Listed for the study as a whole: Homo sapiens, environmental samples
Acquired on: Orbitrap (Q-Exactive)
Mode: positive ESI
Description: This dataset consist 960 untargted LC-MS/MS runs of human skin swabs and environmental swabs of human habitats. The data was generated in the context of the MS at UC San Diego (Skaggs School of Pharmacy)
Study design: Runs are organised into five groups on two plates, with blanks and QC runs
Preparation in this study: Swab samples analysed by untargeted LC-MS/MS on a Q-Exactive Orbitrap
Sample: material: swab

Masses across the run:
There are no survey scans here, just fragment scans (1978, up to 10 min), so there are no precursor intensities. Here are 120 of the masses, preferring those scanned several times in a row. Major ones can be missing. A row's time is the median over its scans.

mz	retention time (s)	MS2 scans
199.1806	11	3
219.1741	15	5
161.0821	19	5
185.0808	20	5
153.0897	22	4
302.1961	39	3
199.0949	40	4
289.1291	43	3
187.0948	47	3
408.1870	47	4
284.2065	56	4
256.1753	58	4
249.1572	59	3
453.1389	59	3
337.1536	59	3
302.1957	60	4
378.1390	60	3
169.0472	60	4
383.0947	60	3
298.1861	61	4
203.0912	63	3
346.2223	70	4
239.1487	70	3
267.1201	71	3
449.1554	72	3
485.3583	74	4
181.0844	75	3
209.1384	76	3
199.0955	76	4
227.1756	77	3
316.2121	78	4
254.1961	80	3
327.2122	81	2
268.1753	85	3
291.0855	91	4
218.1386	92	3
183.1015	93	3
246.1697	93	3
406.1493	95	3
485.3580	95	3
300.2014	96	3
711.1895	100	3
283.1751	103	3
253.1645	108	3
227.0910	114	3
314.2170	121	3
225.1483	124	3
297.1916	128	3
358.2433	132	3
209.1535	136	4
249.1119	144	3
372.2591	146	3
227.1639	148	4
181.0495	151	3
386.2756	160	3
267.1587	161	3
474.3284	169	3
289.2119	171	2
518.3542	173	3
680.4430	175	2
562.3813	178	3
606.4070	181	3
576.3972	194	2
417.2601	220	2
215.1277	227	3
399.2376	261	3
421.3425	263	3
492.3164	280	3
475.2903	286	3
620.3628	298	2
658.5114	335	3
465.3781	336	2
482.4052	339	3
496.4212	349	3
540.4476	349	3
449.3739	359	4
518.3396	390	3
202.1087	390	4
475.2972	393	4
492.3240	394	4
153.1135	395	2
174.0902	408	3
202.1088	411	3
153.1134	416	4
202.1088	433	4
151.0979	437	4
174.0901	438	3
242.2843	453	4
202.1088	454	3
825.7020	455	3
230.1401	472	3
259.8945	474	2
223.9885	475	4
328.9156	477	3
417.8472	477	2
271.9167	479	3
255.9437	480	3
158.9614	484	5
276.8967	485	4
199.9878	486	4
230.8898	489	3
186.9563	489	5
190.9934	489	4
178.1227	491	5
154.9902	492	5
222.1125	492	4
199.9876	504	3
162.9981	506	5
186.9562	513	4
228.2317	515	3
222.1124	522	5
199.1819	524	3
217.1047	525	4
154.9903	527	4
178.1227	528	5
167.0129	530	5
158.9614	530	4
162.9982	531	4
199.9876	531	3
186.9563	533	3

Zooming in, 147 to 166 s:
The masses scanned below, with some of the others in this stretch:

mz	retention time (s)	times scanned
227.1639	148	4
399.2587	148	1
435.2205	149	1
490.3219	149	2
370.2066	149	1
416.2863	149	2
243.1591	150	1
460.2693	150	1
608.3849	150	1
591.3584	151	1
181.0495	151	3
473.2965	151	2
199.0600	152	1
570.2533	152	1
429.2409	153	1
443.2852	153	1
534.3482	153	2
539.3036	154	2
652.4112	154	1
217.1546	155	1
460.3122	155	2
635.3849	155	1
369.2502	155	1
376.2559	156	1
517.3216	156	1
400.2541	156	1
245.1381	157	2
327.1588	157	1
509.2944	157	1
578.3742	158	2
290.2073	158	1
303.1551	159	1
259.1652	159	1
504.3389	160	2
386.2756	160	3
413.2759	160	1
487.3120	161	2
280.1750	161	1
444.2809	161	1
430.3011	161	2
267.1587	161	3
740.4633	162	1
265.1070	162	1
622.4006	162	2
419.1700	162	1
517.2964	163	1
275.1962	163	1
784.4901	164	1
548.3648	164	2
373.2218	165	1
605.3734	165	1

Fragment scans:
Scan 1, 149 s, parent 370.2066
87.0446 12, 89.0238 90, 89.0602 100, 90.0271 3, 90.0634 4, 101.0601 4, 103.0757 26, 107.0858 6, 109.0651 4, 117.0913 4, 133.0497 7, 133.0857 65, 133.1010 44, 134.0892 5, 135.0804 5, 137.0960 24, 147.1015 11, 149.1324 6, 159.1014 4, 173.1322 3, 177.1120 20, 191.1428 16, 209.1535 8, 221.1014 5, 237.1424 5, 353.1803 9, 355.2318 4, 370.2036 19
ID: Level 4: C15H28O9 | [M+NH4]+.
Annotated peaks:
87.0446 C4H7O2+
89.0238 C3H5O3+
89.0602 C4H9O2+
103.0757 C5H11O2+
107.0858 C8H11+
109.0651 C7H9O+
117.0913 C6H13O2+
133.0497 C5H9O4+
135.0804 C9H11O+
137.0960 C9H13O+
147.1015 C7H15O3+
149.1324 C11H17+
191.1428 C13H19O+
209.1535 C13H21O2+
221.1014 C9H17O6+ (C6H15NO3 lost)
353.1803 C15H29O9+ (NH3 lost)
370.2036 C15H32NO9+ precursor

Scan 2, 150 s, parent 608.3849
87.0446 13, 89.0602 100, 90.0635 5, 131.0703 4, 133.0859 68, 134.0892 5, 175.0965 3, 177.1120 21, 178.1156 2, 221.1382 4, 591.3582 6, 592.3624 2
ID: [M+NH4]+, C26H54O14, OCCOCCOCCOCCOCCOCCOCCOCCOCCOCCOCCOCCOCCO, HO-PEG13-OH [level 2].
Annotated peaks:
87.0446 C4H7O2+
89.0602 C4H9O2+
221.1382 C10H21O5+

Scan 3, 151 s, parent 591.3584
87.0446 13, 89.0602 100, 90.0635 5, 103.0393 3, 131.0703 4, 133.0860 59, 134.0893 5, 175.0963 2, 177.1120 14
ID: Elutes with scan 2, and together they fit one molecule, C26H54O14, as [M+NH4]+ there and [M+H]+ here. [M+H]+ of HO-PEG13-OH (C26H54O14); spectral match. OCCOCCOCCOCCOCCOCCOCCOCCOCCOCCOCCOCCOCCO.
Annotated peaks:
87.0446 C4H7O2+
89.0602 C4H9O2+
131.0703 C6H11O3+
175.0963 C8H15O4+

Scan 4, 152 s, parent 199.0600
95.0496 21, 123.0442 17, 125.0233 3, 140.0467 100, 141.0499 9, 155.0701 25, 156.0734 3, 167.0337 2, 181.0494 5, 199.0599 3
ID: Level 2: Syringic acid | C9H10O5 | [M+H]+ | COc1cc(C(=O)O)cc(OC)c1O. Compound class: Benzene and substituted derivatives.
Annotated peaks:
95.0496 C6H7O+ (C3H4O4 lost)
123.0442 C7H7O2+ (C2H4O3 lost)
125.0233 C6H5O3+ (C3H6O2 lost)
140.0467 C7H8O3+•
155.0701 C8H11O3+ (CO2 lost)
167.0337 C8H7O4+ (CH4O lost)
181.0494 C9H9O4+ (H2O lost)
199.0599 C9H11O5+ precursor

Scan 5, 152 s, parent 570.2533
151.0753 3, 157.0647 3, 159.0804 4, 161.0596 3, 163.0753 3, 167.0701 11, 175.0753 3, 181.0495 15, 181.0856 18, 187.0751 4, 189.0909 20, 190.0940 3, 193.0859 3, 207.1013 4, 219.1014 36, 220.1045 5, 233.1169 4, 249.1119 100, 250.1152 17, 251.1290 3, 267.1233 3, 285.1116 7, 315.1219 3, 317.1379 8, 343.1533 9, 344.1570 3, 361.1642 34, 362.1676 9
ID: Likely formula C27H36O12 ([M+NH4]+, ion C27H40NO12+).
Annotated peaks:
167.0701 C9H11O3+
181.0495 C9H9O4+
181.0856 C10H13O3+
189.0909 C12H13O2+
207.1013 C12H15O3+
219.1014 C13H15O3+
249.1119 C14H17O4+
317.1379 C18H21O5+
361.1642 C20H25O6+

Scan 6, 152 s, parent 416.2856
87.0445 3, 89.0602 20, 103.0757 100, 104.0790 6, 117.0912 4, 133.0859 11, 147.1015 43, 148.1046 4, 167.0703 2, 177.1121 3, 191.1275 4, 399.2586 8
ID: Likely formula C18H38O9 ([M+NH4]+, ion C18H42NO9+). Class: Organooxygen compounds.
Annotated peaks:
89.0602 C4H9O2+
103.0757 C5H11O2+
147.1015 C7H15O3+
399.2586 C18H39O9+ (NH3 lost)
Chance of each structure for C18H38O9 [M+NH4]+:
COCCOCCOCCOCCOCCOCCOCCOCCOC, p=0.17
CC(O)COC(C)COCCOCCOCCOCCOCCOCCO (in silico), p=0.09
COCCOCCOCCOCCOCCOCCCOCCOCCO, p=0.03
something else, p=0.71

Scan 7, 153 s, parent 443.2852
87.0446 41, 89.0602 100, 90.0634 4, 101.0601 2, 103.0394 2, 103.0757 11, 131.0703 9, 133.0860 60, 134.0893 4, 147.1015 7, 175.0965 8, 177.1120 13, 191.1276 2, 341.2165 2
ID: Likely formula C20H42O10 ([M+H]+, ion C20H43O10+). Class: Organooxygen compounds.
Annotated peaks:
87.0446 C4H7O2+
89.0602 C4H9O2+
103.0757 C5H11O2+
131.0703 C6H11O3+
147.1015 C7H15O3+
175.0965 C8H15O4+

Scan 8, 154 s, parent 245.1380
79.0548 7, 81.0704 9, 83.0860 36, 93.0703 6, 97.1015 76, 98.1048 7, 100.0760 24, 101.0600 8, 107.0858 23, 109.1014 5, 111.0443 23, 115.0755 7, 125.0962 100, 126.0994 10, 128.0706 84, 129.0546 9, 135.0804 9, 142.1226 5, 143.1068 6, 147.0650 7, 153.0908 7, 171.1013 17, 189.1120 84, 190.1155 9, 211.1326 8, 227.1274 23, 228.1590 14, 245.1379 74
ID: The ion is C12H21O5+.
Annotated peaks:
79.0548 C6H7+ (C6H14O5 lost)
81.0704 C6H9+ (C6H12O5 lost)
83.0860 C6H11+ (C6H10O5 lost)
93.0703 C7H9+ (C5H12O5 lost)
97.1015 C7H13+ (C5H8O5 lost)
101.0600 C5H9O2+ (C7H12O3 lost)
107.0858 C8H11+ (C4H10O5 lost)
109.1014 C8H13+ (C4H8O5 lost)
111.0443 C6H7O2+ (C6H14O3 lost)
115.0755 C6H11O2+ (C6H10O3 lost)
125.0962 C8H13O+ (C4H8O4 lost)
129.0546 C6H9O3+ (C6H12O2 lost)
135.0804 C9H11O+
143.1068 C8H15O2+ (C4H6O3 lost)
147.0650 C6H11O4+ (C6H10O lost)
153.0908 C9H13O2+ (C3H8O3 lost)
171.1013 C9H15O3+ (C3H6O2 lost)
189.1120 C9H17O4+ (C3H4O lost)
227.1274 C12H19O4+ (H2O lost)
245.1379 C12H21O5+ precursor

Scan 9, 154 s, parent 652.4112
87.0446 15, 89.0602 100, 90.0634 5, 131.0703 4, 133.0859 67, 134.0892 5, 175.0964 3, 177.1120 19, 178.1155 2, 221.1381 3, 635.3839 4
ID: Level 3: C28H58O15 | [M+NH4]+ | HO-PEG14-OH or isomer | OCCOCCOCCOCCOCCOCCOCCOCCOCCOCCOCCOCCOCCOCCO.
Annotated peaks:
87.0446 C4H7O2+
89.0602 C4H9O2+
131.0703 C6H11O3+
175.0964 C8H15O4+
221.1381 C10H21O5+

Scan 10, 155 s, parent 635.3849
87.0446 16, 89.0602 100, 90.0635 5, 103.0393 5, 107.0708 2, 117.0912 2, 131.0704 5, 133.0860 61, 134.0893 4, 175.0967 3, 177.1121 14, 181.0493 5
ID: Comes out with scan 9, and the two masses fit one molecule, C28H58O15, as [M+NH4]+ there and [M+H]+ here. Likely HO-PEG14-OH, OCCOCCOCCOCCOCCOCCOCCOCCOCCOCCOCCOCCOCCOCCO (C28H58O15, [M+H]+). Class: Organooxygen compounds.
Annotated peaks:
87.0446 C4H7O2+
89.0602 C4H9O2+
103.0393 C4H7O3+
131.0704 C6H11O3+
181.0493 C9H9O4+
Chance of each structure for C28H58O15 [M+H]+:
HO-PEG14-OH, OCCOCCOCCOCCOCCOCCOCCOCCOCCOCCOCCOCCOCCOCCO, p=0.83
something else, p=0.17

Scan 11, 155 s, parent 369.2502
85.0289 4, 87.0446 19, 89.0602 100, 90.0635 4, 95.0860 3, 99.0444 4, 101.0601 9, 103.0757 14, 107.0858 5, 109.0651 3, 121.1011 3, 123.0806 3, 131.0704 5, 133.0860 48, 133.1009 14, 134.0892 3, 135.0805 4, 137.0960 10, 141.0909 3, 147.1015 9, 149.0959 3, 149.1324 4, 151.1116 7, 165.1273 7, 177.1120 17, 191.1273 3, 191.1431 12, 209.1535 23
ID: Small ions: 165.1273 C11H17O+, 151.1116 C10H15O+, 147.1015 C7H15O3+, 137.0960 C9H13O+, 131.0704 C6H11O3+, 107.0858 C8H11+, 103.0757 C5H11O2+, 101.0601 C5H9O2+, 89.0602 C4H9O2+, 87.0446 C4H7O2+.

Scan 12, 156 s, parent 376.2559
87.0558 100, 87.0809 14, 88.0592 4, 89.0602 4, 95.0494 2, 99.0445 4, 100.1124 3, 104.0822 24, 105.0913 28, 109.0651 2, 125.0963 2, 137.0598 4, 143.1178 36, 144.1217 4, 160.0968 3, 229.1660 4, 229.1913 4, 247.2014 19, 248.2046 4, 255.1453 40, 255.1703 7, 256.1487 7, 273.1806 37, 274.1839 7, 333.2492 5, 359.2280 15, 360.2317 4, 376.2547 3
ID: Candidate ion formulas, none certain: C16H34N5O5+ 0.58. The first would be C16H33N5O5 as [M+H]+. Assuming C16H34N5O5+: fragments: 333.2492 C15H33N4O4+, 273.1806 C13H25N2O4+, 255.1703 C13H23N2O3+, 247.2014 C12H27N2O3+, 229.1913 C12H25N2O2+, 229.1660 C10H21N4O2+, 143.1178 C7H15N2O+, 105.0913 C5H13O2+, 104.0822 C3H10N3O+, 87.0809 C5H11O+, 87.0558 C3H7N2O+.

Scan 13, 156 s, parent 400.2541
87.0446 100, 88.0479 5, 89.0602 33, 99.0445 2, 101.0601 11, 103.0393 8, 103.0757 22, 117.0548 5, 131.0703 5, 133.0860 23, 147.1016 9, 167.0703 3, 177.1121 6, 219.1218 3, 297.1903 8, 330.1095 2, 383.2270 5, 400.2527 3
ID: Likely formula C17H34O9 ([M+NH4]+, ion C17H38NO9+).
Annotated peaks:
87.0446 C4H7O2+
89.0602 C4H9O2+
101.0601 C5H9O2+
103.0393 C4H7O3+
103.0757 C5H11O2+
117.0548 C5H9O3+
131.0703 C6H11O3+
147.1016 C7H15O3+
297.1903 C13H29O7+ (C4H9NO2 lost)
400.2527 C17H38NO9+ precursor
Chance of each structure for C17H34O9 [M+NH4]+:
COCCOCCOCCOCCOCCOCCOCCC(=O)OC, p=0.16
CCOC(=O)CCOCCOCCOCCOCCOCCOCCO, p=0.12
something else, p=0.72

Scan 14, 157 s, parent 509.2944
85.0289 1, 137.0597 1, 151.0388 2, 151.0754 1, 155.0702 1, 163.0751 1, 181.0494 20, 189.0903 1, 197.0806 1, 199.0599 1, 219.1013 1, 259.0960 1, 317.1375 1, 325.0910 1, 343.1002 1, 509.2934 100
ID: Likely formula C22H46O11 ([M+Na]+, ion C22H46NaO11+). Class: Organooxygen compounds. Another ion of the same compound would help confirm this.
Annotated peaks:
85.0289 C4H5O2+
137.0597 C8H9O2+
151.0388 C8H7O3+
163.0751 C10H11O2+
181.0494 C9H9O4+
199.0599 C9H11O5+
509.2934 C22H46NaO11+ precursor

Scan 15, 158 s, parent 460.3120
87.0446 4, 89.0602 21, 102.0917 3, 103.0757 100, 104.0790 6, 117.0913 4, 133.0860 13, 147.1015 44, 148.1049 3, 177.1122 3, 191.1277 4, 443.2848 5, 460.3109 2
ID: Appears at about the same time as scan 7, and the two masses fit one molecule, C20H42O10, as [M+H]+ there and [M+NH4]+ here. [M+NH4]+ of C20H42O10; best candidate, uncertain: COCCOCCOCCOCCOCCOCCOCCOCCOCCOC. Class: Organooxygen compounds.
Annotated peaks:
89.0602 C4H9O2+
103.0757 C5H11O2+
147.1015 C7H15O3+
443.2848 C20H43O10+ (NH3 lost)
460.3109 C20H46NO10+ precursor
Chance of each structure for C20H42O10 [M+NH4]+:
COCCOCCOCCOCCOCCOCCOCCOCCOCCOC, p=0.64
something else, p=0.36

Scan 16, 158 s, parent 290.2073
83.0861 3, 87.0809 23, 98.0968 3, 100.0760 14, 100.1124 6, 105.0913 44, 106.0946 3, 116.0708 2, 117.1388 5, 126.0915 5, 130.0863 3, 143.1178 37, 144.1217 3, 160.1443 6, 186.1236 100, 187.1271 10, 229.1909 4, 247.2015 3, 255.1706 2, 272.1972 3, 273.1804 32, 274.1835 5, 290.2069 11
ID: Likely formula C13H27N3O4 ([M+H]+, ion C13H28N3O4+).
Annotated peaks:
87.0809 C5H11O+
100.0760 C5H10NO+ (C8H18N2O3 lost)
100.1124 C6H14N+ (C7H14N2O4 lost)
105.0913 C5H13O2+ (C8H15N3O2 lost)
117.1388 C6H17N2+ (C7H11NO4 lost)
126.0915 C7H12NO+ (C6H16N2O3 lost)
143.1178 C7H15N2O+ (C6H13NO3 lost)
160.1443 C7H18N3O+ (C6H10O3 lost)
186.1236 C8H16N3O2+ (C5H12O2 lost)
229.1909 C12H25N2O2+ (CH3NO2 lost)
273.1804 C13H25N2O4+ (NH3 lost)
290.2069 C13H28N3O4+ precursor

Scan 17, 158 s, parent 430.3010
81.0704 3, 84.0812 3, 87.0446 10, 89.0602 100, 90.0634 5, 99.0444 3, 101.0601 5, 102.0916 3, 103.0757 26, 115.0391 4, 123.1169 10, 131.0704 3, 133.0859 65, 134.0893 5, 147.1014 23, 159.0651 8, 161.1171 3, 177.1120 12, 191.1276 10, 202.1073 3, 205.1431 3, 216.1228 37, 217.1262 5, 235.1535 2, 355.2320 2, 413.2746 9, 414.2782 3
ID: The ion is C19H44NO9+. Class: Organooxygen compounds.
Annotated peaks:
87.0446 C4H7O2+
89.0602 C4H9O2+
101.0601 C5H9O2+
103.0757 C5H11O2+
115.0391 C5H7O3+
123.1169 C9H15+
147.1014 C7H15O3+
159.0651 C7H11O4+
191.1276 C9H19O4+
216.1228 C10H18NO4+
413.2746 C19H41O9+ (NH3 lost)

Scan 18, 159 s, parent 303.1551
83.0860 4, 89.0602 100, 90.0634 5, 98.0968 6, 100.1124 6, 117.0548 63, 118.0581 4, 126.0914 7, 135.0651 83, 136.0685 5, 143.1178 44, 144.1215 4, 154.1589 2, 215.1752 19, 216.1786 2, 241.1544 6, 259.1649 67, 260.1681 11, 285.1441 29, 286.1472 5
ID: The ion is C13H23N2O6+.
Annotated peaks:
89.0602 C4H9O2+
98.0968 C6H12N+
100.1124 C6H14N+
117.0548 C5H9O3+ (C8H14N2O3 lost)
126.0914 C7H12NO+ (C6H11NO5 lost)
135.0651 C5H11O4+ (C8H12N2O2 lost)
143.1178 C7H15N2O+ (C6H8O5 lost)
215.1752 C11H23N2O2+ (C2O4 lost)
241.1544 C12H21N2O3+ (CH2O3 lost)
259.1649 C12H23N2O4+ (CO2 lost)
285.1441 C13H21N2O5+ (H2O lost)

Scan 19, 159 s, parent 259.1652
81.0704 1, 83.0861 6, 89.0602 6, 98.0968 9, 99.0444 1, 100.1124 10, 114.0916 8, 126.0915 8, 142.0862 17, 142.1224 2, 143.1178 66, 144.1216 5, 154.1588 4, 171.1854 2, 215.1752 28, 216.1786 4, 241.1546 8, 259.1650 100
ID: The ion is C12H23N2O4+.
Annotated peaks:
83.0861 C6H11+ (C6H12N2O4 lost)
89.0602 C4H9O2+ (C8H14N2O2 lost)
98.0968 C6H12N+ (C6H11NO4 lost)
100.1124 C6H14N+ (C6H9NO4 lost)
114.0916 C6H12NO+ (C6H11NO3 lost)
126.0915 C7H12NO+ (C5H11NO3 lost)
142.0862 C7H12NO2+ (C5H11NO2 lost)
143.1178 C7H15N2O+ (C5H8O3 lost)
154.1588 C10H20N+ (C2H3NO4 lost)
215.1752 C11H23N2O2+ (CO2 lost)
241.1546 C12H21N2O3+ (H2O lost)
259.1650 C12H23N2O4+ precursor

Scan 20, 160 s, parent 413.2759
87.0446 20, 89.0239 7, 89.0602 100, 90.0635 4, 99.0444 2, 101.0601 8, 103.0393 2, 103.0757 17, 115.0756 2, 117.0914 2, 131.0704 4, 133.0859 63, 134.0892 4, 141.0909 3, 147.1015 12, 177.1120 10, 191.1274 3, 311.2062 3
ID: Likely formula C19H40O9 ([M+H]+, ion C19H41O9+). Class: Organooxygen compounds.
Annotated peaks:
87.0446 C4H7O2+
89.0239 C3H5O3+
89.0602 C4H9O2+
101.0601 C5H9O2+
103.0757 C5H11O2+
147.1015 C7H15O3+

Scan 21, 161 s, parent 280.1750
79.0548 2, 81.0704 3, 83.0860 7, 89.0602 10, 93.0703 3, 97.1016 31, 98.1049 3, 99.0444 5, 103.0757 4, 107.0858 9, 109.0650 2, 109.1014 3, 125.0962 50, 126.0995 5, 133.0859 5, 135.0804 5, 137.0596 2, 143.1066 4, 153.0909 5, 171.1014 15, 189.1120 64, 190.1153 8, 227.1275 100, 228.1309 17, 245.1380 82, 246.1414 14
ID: Likely formula C12H22O6 ([M+NH4]+, ion C12H26NO6+).
Annotated peaks:
83.0860 C6H11+ (C6H15NO6 lost)
89.0602 C4H9O2+ (C8H17NO4 lost)
97.1016 C7H13+ (C5H13NO6 lost)
99.0444 C5H7O2+
107.0858 C8H11+
125.0962 C8H13O+
135.0804 C9H11O+
143.1066 C8H15O2+ (C4H11NO4 lost)
153.0909 C9H13O2+
171.1014 C9H15O3+
189.1120 C9H17O4+ (C3H9NO2 lost)
227.1275 C12H19O4+ (2 H2O + NH3 lost)
245.1380 C12H21O5+ (H2O + NH3 lost)

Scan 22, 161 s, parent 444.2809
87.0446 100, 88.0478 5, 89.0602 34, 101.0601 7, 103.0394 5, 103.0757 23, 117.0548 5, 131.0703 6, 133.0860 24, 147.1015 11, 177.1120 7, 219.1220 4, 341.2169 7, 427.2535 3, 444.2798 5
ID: Likely formula C19H38O10 ([M+NH4]+, ion C19H42NO10+).
Annotated peaks:
87.0446 C4H7O2+
89.0602 C4H9O2+
101.0601 C5H9O2+
103.0394 C4H7O3+
103.0757 C5H11O2+
117.0548 C5H9O3+
131.0703 C6H11O3+
147.1015 C7H15O3+
341.2169 C15H33O8+ (C4H9NO2 lost)
444.2798 C19H42NO10+ precursor
Chance of each structure for C19H38O10 [M+NH4]+:
COCCOCCOCCOCCOCCOCCOCCOCCC(=O)OC, p=0.32
something else, p=0.68

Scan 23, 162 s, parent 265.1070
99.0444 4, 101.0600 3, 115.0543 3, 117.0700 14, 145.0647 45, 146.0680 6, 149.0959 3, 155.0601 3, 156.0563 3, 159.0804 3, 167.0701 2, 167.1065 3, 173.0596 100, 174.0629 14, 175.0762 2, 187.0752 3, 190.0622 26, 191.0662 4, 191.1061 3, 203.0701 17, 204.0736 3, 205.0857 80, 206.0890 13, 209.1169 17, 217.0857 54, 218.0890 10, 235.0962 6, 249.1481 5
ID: The ion is C14H17O5+.
Annotated peaks:
117.0700 C9H9+ (C5H8O5 lost)
145.0647 C10H9O+ (C4H8O4 lost)
173.0596 C11H9O2+ (C3H8O3 lost)
190.0622 C11H10O3+•
203.0701 C12H11O3+ (C2H6O2 lost)
205.0857 C12H13O3+ (C2H4O2 lost)
209.1169 C12H17O3+ (C2O2 lost)
217.0857 C13H13O3+ (CH4O2 lost)
235.0962 C13H15O4+ (CH2O lost)

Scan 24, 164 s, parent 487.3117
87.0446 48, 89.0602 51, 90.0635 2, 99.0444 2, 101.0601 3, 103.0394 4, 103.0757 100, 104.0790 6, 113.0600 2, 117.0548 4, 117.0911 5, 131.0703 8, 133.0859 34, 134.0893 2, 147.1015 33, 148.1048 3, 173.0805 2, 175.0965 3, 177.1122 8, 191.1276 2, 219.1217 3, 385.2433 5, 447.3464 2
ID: Appears at about the same time as scan 14, and the two masses fit one molecule, C22H46O11, as [M+Na]+ there and [M+H]+ here. The ion is then C22H47O11+.
Annotated peaks:
87.0446 C4H7O2+
89.0602 C4H9O2+
103.0757 C5H11O2+
117.0911 C6H13O2+
131.0703 C6H11O3+
147.1015 C7H15O3+
385.2433 C17H37O9+ (C5H10O2 lost)

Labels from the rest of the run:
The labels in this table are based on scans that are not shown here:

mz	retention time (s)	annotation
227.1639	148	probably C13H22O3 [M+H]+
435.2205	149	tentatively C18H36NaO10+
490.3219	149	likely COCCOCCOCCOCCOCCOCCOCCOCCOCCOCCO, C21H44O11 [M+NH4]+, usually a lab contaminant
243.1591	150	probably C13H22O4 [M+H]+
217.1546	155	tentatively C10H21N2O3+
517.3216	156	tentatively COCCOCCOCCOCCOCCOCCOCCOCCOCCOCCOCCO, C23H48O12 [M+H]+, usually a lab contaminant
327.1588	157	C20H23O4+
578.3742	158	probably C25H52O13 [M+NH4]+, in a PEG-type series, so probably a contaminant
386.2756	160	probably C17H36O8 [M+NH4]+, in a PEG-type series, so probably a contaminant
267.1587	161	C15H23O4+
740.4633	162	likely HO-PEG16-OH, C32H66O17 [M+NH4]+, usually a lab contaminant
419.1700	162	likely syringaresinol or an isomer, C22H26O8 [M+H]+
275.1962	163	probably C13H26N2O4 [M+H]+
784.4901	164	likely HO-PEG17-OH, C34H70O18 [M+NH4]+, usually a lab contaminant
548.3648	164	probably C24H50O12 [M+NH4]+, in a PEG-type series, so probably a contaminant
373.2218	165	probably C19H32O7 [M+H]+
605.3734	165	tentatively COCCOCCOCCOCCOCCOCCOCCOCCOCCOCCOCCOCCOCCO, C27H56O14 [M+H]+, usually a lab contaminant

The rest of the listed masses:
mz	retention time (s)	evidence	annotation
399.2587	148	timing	probably [M+H]+ of the molecule that gives 416.2863 (C18H38O9), in a PEG-type series, so probably a contaminant
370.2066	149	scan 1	probably C15H28O9 [M+NH4]+
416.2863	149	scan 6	probably C18H38O9 [M+NH4]+, in a PEG-type series, so probably a contaminant
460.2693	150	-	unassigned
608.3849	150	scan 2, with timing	probably [M+NH4]+ of the molecule that gives 591.3584 (putatively HO-PEG13-OH), usually a lab contaminant
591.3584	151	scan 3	putatively HO-PEG13-OH, C26H54O14 [M+H]+, usually a lab contaminant
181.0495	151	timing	probably [M+H-H2O]+ of the molecule that gives 199.0600 (putatively Syringic acid)
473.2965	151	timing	probably [M+H]+ of the molecule that gives 490.3219 (likely COCCOCCOCCOCCOCCOCCOCCOCCOCCOCCO), usually a lab contaminant
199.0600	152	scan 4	putatively Syringic acid, C9H10O5 [M+H]+
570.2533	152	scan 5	probably C27H36O12 [M+NH4]+
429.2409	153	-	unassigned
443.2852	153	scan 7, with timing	probably [M+H]+ of the molecule that gives 460.3122 (tentatively COCCOCCOCCOCCOCCOCCOCCOCCOCCOC), usually a lab contaminant
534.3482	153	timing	probably [M+NH4]+ of the molecule that gives 517.3216 (tentatively COCCOCCOCCOCCOCCOCCOCCOCCOCCOCCOCCO), usually a lab contaminant
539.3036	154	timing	probably [M+Na]+ of the molecule that gives 517.3216 (tentatively COCCOCCOCCOCCOCCOCCOCCOCCOCCOCCOCCO), usually a lab contaminant
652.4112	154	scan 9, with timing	probably [M+NH4]+ of the molecule that gives 635.3849 (likely HO-PEG14-OH), usually a lab contaminant
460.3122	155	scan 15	tentatively COCCOCCOCCOCCOCCOCCOCCOCCOCCOC, C20H42O10 [M+NH4]+, usually a lab contaminant
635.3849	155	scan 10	likely HO-PEG14-OH, C28H58O15 [M+H]+, usually a lab contaminant
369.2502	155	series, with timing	probably [M+H]+ of the molecule that gives 386.2756 (C17H36O8), in a PEG-type series, so probably a contaminant
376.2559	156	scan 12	unassigned
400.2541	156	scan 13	probably C17H34O9 [M+NH4]+
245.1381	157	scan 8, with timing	probably [M+H-H2O]+ of the molecule that gives 280.1750 (C12H22O6)
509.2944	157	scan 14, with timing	probably [M+Na]+ of the molecule that gives 487.3120 (C22H46O11), in a PEG-type series, so probably a contaminant
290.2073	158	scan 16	probably C13H27N3O4 [M+H]+
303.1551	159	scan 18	C13H23N2O6+
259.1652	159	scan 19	C12H23N2O4+
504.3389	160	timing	probably [M+NH4]+ of the molecule that gives 487.3120 (C22H46O11), in a PEG-type series, so probably a contaminant
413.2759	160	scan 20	probably C19H40O9 [M+H]+, in a PEG-type series, so probably a contaminant
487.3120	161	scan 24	probably C22H46O11 [M+H]+, in a PEG-type series, so probably a contaminant
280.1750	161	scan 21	probably C12H22O6 [M+NH4]+
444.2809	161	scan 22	probably C19H38O10 [M+NH4]+
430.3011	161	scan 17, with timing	probably [M+NH4]+ of the molecule that gives 413.2759 (C19H40O9), in a PEG-type series, so probably a contaminant
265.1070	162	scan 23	C14H17O5+
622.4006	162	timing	probably [M+NH4]+ of the molecule that gives 605.3734 (tentatively COCCOCCOCCOCCOCCOCCOCCOCCOCCOCCOCCOCCOCCO), usually a lab contaminant
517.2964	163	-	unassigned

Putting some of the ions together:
- At 149 s, 2 masses probably come from one molecule, likely COCCOCCOCCOCCOCCOCCOCCOCCOCCOCCO (C21H44O11), usually a lab contaminant: 490.3219 [M+NH4]+ and 473.2965 [M+H]+.
- At 149 s, 2 masses probably come from one molecule, C18H38O9, in a PEG-type series, so probably a contaminant: 416.2863 [M+NH4]+ and 399.2587 [M+H]+.
- At 151 s, 2 masses probably come from one molecule, putatively HO-PEG13-OH (C26H54O14), usually a lab contaminant: 591.3584 [M+H]+ and 608.3849 [M+NH4]+.
- At 152 s, 2 masses probably come from one molecule, putatively Syringic acid (C9H10O5): 199.0600 [M+H]+ and 181.0495 [M+H-H2O]+.
- At 155 s, 2 masses probably come from one molecule, tentatively COCCOCCOCCOCCOCCOCCOCCOCCOCCOC (C20H42O10), usually a lab contaminant: 460.3122 [M+NH4]+ and 443.2852 [M+H]+.
- At 155 s, 2 masses probably come from one molecule, likely HO-PEG14-OH (C28H58O15), usually a lab contaminant: 635.3849 [M+H]+ and 652.4112 [M+NH4]+.
- At 156 s, 3 masses probably come from one molecule, tentatively COCCOCCOCCOCCOCCOCCOCCOCCOCCOCCOCCO (C23H48O12), usually a lab contaminant: 517.3216 [M+H]+, 539.3036 [M+Na]+ and 534.3482 [M+NH4]+.
- At 160 s, 2 masses probably come from one molecule, C17H36O8, in a PEG-type series, so probably a contaminant: 386.2756 [M+NH4]+ and 369.2502 [M+H]+.
- At 160 s, 2 masses probably come from one molecule, C19H40O9, in a PEG-type series, so probably a contaminant: 413.2759 [M+H]+ and 430.3011 [M+NH4]+.
- At 161 s, 3 masses probably come from one molecule, C22H46O11, in a PEG-type series, so probably a contaminant: 487.3120 [M+H]+, 509.2944 [M+Na]+ and 504.3389 [M+NH4]+.
- At 161 s, 2 masses probably come from one molecule, C12H22O6: 280.1750 [M+NH4]+ and 245.1381 [M+H-H2O]+.
- At 165 s, 2 masses probably come from one molecule, tentatively COCCOCCOCCOCCOCCOCCOCCOCCOCCOCCOCCOCCOCCO (C27H56O14), usually a lab contaminant: 605.3734 [M+H]+ and 622.4006 [M+NH4]+.